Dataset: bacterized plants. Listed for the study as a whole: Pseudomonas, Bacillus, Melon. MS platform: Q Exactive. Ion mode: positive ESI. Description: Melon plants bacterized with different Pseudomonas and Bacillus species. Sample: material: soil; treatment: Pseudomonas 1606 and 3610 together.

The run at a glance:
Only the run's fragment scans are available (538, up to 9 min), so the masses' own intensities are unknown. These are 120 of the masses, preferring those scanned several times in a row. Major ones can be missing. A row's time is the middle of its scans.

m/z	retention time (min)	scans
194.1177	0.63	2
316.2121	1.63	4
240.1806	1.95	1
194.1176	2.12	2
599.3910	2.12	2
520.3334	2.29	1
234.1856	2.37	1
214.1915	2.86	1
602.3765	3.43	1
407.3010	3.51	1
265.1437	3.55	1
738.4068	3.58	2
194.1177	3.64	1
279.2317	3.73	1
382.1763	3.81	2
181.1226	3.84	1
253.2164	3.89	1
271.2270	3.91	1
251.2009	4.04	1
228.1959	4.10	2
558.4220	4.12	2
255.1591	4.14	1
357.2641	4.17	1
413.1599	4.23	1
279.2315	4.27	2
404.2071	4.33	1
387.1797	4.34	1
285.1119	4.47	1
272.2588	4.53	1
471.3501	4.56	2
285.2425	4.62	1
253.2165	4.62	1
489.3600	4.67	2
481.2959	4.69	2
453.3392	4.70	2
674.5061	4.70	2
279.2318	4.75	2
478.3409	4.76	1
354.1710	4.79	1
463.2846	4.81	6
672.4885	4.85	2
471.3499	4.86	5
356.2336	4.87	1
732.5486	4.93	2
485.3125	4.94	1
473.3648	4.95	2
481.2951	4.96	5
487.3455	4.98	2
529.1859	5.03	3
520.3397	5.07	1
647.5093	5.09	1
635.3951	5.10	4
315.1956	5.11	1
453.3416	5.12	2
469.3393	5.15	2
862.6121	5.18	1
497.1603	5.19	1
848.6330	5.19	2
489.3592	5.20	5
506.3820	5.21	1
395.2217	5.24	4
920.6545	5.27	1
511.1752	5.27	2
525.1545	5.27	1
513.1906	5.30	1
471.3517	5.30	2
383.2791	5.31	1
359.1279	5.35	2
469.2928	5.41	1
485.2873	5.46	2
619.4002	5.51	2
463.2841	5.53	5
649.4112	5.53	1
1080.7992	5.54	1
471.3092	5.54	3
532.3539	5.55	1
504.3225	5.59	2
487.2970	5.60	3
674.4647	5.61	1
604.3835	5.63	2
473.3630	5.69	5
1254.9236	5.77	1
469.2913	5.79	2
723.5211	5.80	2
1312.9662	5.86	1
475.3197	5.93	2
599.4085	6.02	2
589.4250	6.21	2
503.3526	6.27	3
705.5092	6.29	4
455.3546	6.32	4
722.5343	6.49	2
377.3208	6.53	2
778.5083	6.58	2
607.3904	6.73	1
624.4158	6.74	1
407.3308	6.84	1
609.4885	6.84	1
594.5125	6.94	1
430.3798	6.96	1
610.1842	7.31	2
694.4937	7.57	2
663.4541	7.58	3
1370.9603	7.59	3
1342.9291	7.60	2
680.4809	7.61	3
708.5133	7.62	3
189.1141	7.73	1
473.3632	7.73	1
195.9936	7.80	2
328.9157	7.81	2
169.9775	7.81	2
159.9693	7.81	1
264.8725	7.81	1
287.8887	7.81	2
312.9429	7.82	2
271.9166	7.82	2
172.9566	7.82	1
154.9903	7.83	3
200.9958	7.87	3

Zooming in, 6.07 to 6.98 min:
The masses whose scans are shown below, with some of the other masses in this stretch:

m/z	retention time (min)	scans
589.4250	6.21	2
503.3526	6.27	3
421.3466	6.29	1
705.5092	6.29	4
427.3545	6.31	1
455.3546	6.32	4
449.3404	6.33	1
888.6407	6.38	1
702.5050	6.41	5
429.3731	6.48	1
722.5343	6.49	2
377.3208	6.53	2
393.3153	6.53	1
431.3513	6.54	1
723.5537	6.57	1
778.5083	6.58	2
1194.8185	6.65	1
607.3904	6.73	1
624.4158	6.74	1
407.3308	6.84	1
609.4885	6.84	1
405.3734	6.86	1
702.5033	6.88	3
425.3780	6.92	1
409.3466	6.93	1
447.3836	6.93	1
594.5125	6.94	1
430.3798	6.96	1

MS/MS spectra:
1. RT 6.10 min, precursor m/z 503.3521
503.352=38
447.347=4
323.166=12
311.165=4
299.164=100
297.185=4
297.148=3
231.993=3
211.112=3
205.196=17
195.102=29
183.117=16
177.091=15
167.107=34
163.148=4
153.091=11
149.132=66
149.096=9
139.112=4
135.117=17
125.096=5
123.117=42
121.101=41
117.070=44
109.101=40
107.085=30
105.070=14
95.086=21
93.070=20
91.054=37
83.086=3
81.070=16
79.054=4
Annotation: Ranked ion formulas (unconfirmed): C34H47O3+ 0.53. Top candidate: [M+H]+ of C34H46O3. Assuming C34H47O3+: assigned ions: 323.166 C21H23O3+, 299.164 C19H23O3+, 205.196 C15H25+, 195.102 C11H15O3+, 183.117 C14H15+, 177.091 C11H13O2+, 167.107 C10H15O2+, 163.148 C12H19+, 153.091 C9H13O2+, 149.132 C11H17+, 149.096 C10H13O+, 135.117 C10H15+, 125.096 C8H13O+, 123.117 C9H15+, 117.070 C9H9+, 109.101 C8H13+, 107.085 C8H11+, 105.070 C8H9+, 95.086 C7H11+, 93.070 C7H9+, 91.054 C7H7+, 81.070 C6H9+, 79.054 C6H7+.

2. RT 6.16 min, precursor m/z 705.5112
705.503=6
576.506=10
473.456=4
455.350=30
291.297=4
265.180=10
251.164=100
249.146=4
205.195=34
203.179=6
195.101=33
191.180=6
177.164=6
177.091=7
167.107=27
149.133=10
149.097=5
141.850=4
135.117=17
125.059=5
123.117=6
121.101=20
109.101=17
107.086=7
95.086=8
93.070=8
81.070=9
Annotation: Tentative composition C45H69O6+. Estimated probability 0.53.
Peaks: 81.070: C6H9+; 93.070: C7H9+; 95.086: C7H11+; 107.086: C8H11+; 109.101: C8H13+; 123.117: C9H15+; 125.059: C7H9O2+; 135.117: C10H15+; 149.133: C11H17+; 167.107: C10H15O2+; 177.091: C11H13O2+; 177.164: C13H21+; 191.180: C14H23+; 195.101: C11H15O3+; 203.179: C15H23+; 205.195: C15H25+; 251.164: C15H23O3+; 265.180: C16H25O3+; 455.350: C30H47O3+; 473.456: C29H61O4+; 705.503: C45H69O6+ (precursor)
Chance of each structure for C45H68O6 [M+H]+: CC(C)CC1CC2(CCC3C(CC(C)C)C4=C(OC3(C)CCC3C2CC3(C)C)C(C)(C)C(=O)C(C)(C)C4=O)OC2=C1C(=O)C(C)(C)C(=O)C2(C)C: 0.12; not listed: 0.88

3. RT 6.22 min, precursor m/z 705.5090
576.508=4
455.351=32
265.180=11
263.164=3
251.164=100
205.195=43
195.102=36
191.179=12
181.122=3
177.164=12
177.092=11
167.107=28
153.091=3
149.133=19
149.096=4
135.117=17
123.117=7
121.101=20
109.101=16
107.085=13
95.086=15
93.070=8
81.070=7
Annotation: Tentative composition C45H69O6+. Estimated probability 0.53.
Peaks: 81.070: C6H9+; 93.070: C7H9+; 95.086: C7H11+; 107.085: C8H11+; 109.101: C8H13+; 123.117: C9H15+; 135.117: C10H15+; 149.133: C11H17+; 167.107: C10H15O2+; 177.092: C11H13O2+; 177.164: C13H21+; 191.179: C14H23+; 195.102: C11H15O3+; 205.195: C15H25+; 251.164: C15H23O3+; 265.180: C16H25O3+; 455.351: C30H47O3+
Chance of each structure for C45H68O6 [M+H]+: CC(C)CC1CC2(CCC3C(CC(C)C)C4=C(OC3(C)CCC3C2CC3(C)C)C(C)(C)C(=O)C(C)(C)C4=O)OC2=C1C(=O)C(C)(C)C(=O)C2(C)C: 0.12; not listed: 0.88

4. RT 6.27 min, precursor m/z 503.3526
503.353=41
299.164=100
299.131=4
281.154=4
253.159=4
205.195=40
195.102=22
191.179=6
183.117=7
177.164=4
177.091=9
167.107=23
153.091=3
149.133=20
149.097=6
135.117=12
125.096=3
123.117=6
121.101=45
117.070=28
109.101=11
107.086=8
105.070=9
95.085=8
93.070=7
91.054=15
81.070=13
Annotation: Ranked ion formulas (unconfirmed): C34H47O3+ 0.58; C26H51N2O5S+ 0.34. Assuming C34H47O3+: assigned product ions: 299.164 C19H23O3+, 205.195 C15H25+, 195.102 C11H15O3+, 191.179 C14H23+, 183.117 C14H15+, 177.091 C11H13O2+, 167.107 C10H15O2+, 149.133 C11H17+, 149.097 C10H13O+, 135.117 C10H15+, 123.117 C9H15+, 117.070 C9H9+, 109.101 C8H13+, 107.086 C8H11+, 105.070 C8H9+, 95.085 C7H11+, 93.070 C7H9+, 91.054 C7H7+, 81.070 C6H9+.

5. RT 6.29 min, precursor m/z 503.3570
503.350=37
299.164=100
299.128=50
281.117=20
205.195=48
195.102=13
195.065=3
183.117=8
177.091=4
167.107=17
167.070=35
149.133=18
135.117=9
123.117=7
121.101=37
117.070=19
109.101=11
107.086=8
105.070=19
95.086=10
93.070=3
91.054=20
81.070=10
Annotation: By mass alone: 149.133 C11H17+, 135.117 C10H15+, 123.117 C9H15+, 117.070 C9H9+, 109.101 C8H13+, 107.086 C8H11+, 105.070 C8H9+, 95.086 C7H11+, 91.054 C7H7+, 81.070 C6H9+.

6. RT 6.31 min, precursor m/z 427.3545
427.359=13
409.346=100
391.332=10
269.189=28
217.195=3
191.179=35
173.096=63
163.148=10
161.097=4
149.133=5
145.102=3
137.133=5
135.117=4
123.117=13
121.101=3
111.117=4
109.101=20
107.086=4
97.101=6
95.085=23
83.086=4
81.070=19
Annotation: Likely formula C29H46O2 ([M+H]+, ion C29H47O2+). Estimated probability 0.82.
Peaks: 81.070: C6H9+; 95.085: C7H11+; 97.101: C7H13+; 107.086: C8H11+; 109.101: C8H13+; 123.117: C9H15+; 135.117: C10H15+; 137.133: C10H17+; 149.133: C11H17+; 163.148: C12H19+; 173.096: C12H13O+; 191.179: C14H23+; 269.189: C19H25O+; 409.346: C29H45O+ (H2O lost); 427.359: C29H47O2+ (precursor)

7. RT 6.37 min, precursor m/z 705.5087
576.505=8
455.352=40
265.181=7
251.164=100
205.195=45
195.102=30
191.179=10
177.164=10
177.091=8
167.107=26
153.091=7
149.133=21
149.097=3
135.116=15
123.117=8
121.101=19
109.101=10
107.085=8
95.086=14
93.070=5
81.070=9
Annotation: Tentative composition C45H69O6+. Estimated probability 0.53.
Peaks: 81.070: C6H9+; 93.070: C7H9+; 95.086: C7H11+; 107.085: C8H11+; 109.101: C8H13+; 123.117: C9H15+; 135.116: C10H15+; 149.133: C11H17+; 153.091: C9H13O2+; 167.107: C10H15O2+; 177.091: C11H13O2+; 177.164: C13H21+; 191.179: C14H23+; 195.102: C11H15O3+; 205.195: C15H25+; 251.164: C15H23O3+; 265.181: C16H25O3+; 455.352: C30H47O3+
Chance of each structure for C45H68O6 [M+H]+: CC(C)CC1CC2(CCC3C(CC(C)C)C4=C(OC3(C)CCC3C2CC3(C)C)C(C)(C)C(=O)C(C)(C)C4=O)OC2=C1C(=O)C(C)(C)C(=O)C2(C)C: 0.12; not listed: 0.88

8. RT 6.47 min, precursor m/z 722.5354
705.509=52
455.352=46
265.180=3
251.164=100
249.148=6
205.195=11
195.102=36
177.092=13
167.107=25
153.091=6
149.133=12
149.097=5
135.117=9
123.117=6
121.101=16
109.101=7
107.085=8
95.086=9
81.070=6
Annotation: Losses from the precursor: NH3 to 705.509. Ranked ion formulas (unconfirmed): C45H72NO6+ 0.54; C40H72N3O8+ 0.21. Top candidate: [M+NH4]+ of C45H68O6. Assuming C45H72NO6+: fragments: 705.509 C45H69O6+, 455.352 C30H47O3+, 251.164 C15H23O3+, 249.148 C15H21O3+, 205.195 C15H25+, 195.102 C11H15O3+, 177.092 C11H13O2+, 167.107 C10H15O2+, 153.091 C9H13O2+, 149.133 C11H17+, 149.097 C10H13O+, 135.117 C10H15+, 123.117 C9H15+, 109.101 C8H13+, 107.085 C8H11+, 95.086 C7H11+, 81.070 C6H9+.

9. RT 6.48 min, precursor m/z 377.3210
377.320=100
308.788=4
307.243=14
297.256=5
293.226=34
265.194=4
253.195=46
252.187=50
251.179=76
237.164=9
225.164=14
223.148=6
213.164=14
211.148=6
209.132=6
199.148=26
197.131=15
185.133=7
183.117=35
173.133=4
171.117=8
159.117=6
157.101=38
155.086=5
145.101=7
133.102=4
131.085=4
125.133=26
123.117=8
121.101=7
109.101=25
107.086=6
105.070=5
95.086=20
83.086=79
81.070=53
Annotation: The ion is C28H41+. Estimated probability 0.94. Likely class: Steroids and steroid derivatives.
Peaks: 81.070: C6H9+; 83.086: C6H11+; 95.086: C7H11+; 105.070: C8H9+; 107.086: C8H11+; 109.101: C8H13+; 123.117: C9H15+; 125.133: C9H17+; 131.085: C10H11+; 133.102: C10H13+; 145.101: C11H13+; 155.086: C12H11+; 157.101: C12H13+; 159.117: C12H15+; 171.117: C13H15+; 173.133: C13H17+; 183.117: C14H15+; 185.133: C14H17+; 197.131: C15H17+; 199.148: C15H19+; 209.132: C16H17+; 211.148: C16H19+; 213.164: C16H21+; 223.148: C17H19+; 225.164: C17H21+; 237.164: C18H21+; 251.179: C19H23+; 252.187: C19H24+•; 253.195: C19H25+; 265.194: C20H25+; 293.226: C22H29+ (C6H12 lost); 297.256: C22H33+ (C6H8 lost); 307.243: C23H31+ (C5H10 lost); 377.320: C28H41+ (precursor)
Chance of each structure: CC(C)C(C)C=CC(C)C1CCC2C3=CC=C4C=CCCC4(C)C3=CCC21C as [M+H]+: 0.10; 1alpha-hydroxyvitamin D2, C=C1C(=CC=C2CCCC3(C)C2CCC3C(C)C=CC(C)C(C)C)CC(O)CC1O as [M+H-2H2O]+: 0.03; not listed: 0.87

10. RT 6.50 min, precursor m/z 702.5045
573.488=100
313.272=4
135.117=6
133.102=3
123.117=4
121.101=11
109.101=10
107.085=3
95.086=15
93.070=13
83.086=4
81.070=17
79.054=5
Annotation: Tentatively CCC=CCC=CCC=CCCCCCCCC(=O)OC(COC(=O)CCCCCCCCCCCCCCC)COP(=O)(O)OC or a related isomer (C38H69O8P, [M+NH4]+). Estimated probability 0.61. Likely class: Glycerophospholipids.
Peaks: 79.054: C6H7+; 81.070: C6H9+; 93.070: C7H9+; 95.086: C7H11+; 109.101: C8H13+; 135.117: C10H15+; 573.488: C37H65O4+

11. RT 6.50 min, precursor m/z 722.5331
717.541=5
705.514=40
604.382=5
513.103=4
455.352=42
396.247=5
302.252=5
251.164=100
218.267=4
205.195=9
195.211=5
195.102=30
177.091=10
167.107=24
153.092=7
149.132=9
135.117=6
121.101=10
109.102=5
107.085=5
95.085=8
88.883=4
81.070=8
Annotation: By mass alone: 149.132 C11H17+, 135.117 C10H15+, 109.102 C8H13+, 107.085 C8H11+, 95.085 C7H11+, 81.070 C6H9+.

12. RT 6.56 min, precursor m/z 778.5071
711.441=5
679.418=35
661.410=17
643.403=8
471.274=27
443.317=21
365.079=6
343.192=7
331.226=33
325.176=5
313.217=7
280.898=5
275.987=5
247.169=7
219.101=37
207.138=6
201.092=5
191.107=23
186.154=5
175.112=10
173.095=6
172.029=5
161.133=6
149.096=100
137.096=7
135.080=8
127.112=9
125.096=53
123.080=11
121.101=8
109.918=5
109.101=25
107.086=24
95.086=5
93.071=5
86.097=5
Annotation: Tentative composition C43H72NO11+. Estimated probability 0.71.
Peaks: 93.071: C7H9+; 95.086: C7H11+; 107.086: C8H11+; 109.101: C8H13+; 123.080: C8H11O+; 125.096: C8H13O+; 127.112: C8H15O+; 135.080: C9H11O+; 137.096: C9H13O+; 149.096: C10H13O+; 161.133: C12H17+; 175.112: C12H15O+; 191.107: C12H15O2+; 201.092: C13H13O2+; 207.138: C13H19O2+; 219.101: C13H15O3+; 247.169: C16H23O2+; 313.217: C21H29O2+; 331.226: C21H31O3+; 343.192: C21H27O4+; 443.317: C28H43O4+; 471.274: C28H39O6+; 643.403: C34H59O11+; 661.410: C41H57O7+; 679.418: C41H59O8+
Chance of each structure for C43H68O11 [M+NH4]+: CCC1(C2OC(C3OC(O)(CO)C(C)CC3C)CC2C)CCC(C2(C)CCC3(CC(OCc4ccccc4)C(C)C(C(C)C(OC)C(C)C(=O)O)O3)O2)O1: 0.12; CCC1(C2OC(C3OC(O)(CO)C(C)CC3C)CC2C)CCC(C2(C)CCC3(CC(O)C(C)C(C(C)C(OC)C(C)C(=O)OCc4ccccc4)O3)O2)O1: 0.06; not listed: 0.82

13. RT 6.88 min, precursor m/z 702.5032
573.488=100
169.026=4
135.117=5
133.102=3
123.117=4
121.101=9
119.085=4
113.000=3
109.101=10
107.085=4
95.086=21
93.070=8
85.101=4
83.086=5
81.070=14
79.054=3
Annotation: Tentatively CCC=CCC=CCC=CCCCCCCCC(=O)OC(COC(=O)CCCCCCCCCCCCCCC)COP(=O)(O)OC or a related isomer (C38H69O8P, [M+NH4]+). Estimated probability 0.61. Likely class: Glycerophospholipids.
Peaks: 81.070: C6H9+; 83.086: C6H11+; 93.070: C7H9+; 95.086: C7H11+; 107.085: C8H11+; 109.101: C8H13+; 119.085: C9H11+; 135.117: C10H15+; 573.488: C37H65O4+

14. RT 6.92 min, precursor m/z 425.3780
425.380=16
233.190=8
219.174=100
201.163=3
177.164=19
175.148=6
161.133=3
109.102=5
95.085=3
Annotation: The ion is C30H49O+. Estimated probability 1.00. Likely class: Prenol lipids.
Peaks: 109.102: C8H13+; 175.148: C13H19+; 177.164: C13H21+; 219.174: C15H23O+; 233.190: C16H25O+; 425.380: C30H49O+ (precursor)

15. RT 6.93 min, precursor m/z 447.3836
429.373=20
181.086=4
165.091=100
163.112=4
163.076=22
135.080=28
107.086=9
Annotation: The ion is C29H51O3+. Estimated probability 1.00.
Peaks: 107.086: C8H11+; 135.080: C9H11O+; 163.076: C10H11O2+; 163.112: C11H15O+; 165.091: C10H13O2+; 181.086: C10H13O3+; 429.373: C29H49O2+ (H2O lost)

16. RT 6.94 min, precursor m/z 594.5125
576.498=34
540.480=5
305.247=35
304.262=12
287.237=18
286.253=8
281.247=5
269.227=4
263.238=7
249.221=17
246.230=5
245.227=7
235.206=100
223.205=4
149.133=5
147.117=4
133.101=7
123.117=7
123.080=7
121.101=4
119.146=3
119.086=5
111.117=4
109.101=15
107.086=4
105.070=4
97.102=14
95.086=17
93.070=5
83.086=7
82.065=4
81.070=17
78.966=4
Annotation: Ranked ion formulas (unconfirmed): C36H68NO5+ 0.85. Top candidate: [M+H]+ of C36H67NO5. Assuming C36H68NO5+: fragments: 576.498 C36H66NO4+, 540.480 C36H62NO2+, 305.247 C20H33O2+, 304.262 C20H34NO+, 287.237 C20H31O+, 286.253 C20H32N+, 281.247 C18H33O2+, 263.238 C18H31O+, 249.221 C17H29O+, 245.227 C18H29+, 235.206 C16H27O+, 149.133 C11H17+, 147.117 C11H15+, 133.101 C10H13+, 123.117 C9H15+, 123.080 C8H11O+, 119.086 C9H11+, 111.117 C8H15+, 109.101 C8H13+, 105.070 C8H9+, 97.102 C7H13+, 95.086 C7H11+, 93.070 C7H9+, 83.086 C6H11+, 82.065 C5H8N+, 81.070 C6H9+.

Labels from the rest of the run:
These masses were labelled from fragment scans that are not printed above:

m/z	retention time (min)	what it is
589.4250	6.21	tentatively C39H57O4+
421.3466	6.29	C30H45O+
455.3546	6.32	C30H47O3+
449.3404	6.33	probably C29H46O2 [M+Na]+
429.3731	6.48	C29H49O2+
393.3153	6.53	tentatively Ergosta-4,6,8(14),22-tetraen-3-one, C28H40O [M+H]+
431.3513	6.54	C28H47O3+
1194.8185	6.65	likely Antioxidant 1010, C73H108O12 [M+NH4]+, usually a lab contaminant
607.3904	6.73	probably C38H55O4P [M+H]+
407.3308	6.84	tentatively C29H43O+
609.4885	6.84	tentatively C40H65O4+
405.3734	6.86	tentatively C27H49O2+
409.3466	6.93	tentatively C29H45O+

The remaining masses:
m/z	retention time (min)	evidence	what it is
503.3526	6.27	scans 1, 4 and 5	unlabelled
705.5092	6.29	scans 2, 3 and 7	tentatively C45H69O6+
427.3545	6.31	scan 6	probably C29H46O2 [M+H]+
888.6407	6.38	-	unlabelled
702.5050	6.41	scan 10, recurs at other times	tentatively CCC=CCC=CCC=CCCCCCCCC(=O)OC(COC(=O)CCCCCCCCCCCCCCC)COP(=O)(O)OC or an isomer, C38H69O8P [M+NH4]+ (perhaps background, or a peak's tail)
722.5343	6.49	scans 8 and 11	unlabelled
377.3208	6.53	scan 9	C28H41+
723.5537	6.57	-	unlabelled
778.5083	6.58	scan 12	tentatively C43H72NO11+
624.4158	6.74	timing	probably [M+NH4]+ of the molecule that gives 607.3904 (C38H55O4P)
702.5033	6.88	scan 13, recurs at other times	tentatively CCC=CCC=CCC=CCCCCCCCC(=O)OC(COC(=O)CCCCCCCCCCCCCCC)COP(=O)(O)OC or an isomer, C38H69O8P [M+NH4]+ (perhaps background, or a peak's tail)
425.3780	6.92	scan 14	C30H49O+
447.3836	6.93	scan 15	C29H51O3+
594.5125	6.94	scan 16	unlabelled
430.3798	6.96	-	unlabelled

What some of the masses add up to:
- At 6.73 min, 2 masses probably come from one molecule, C38H55O4P: 607.3904 [M+H]+ and 624.4158 [M+NH4]+.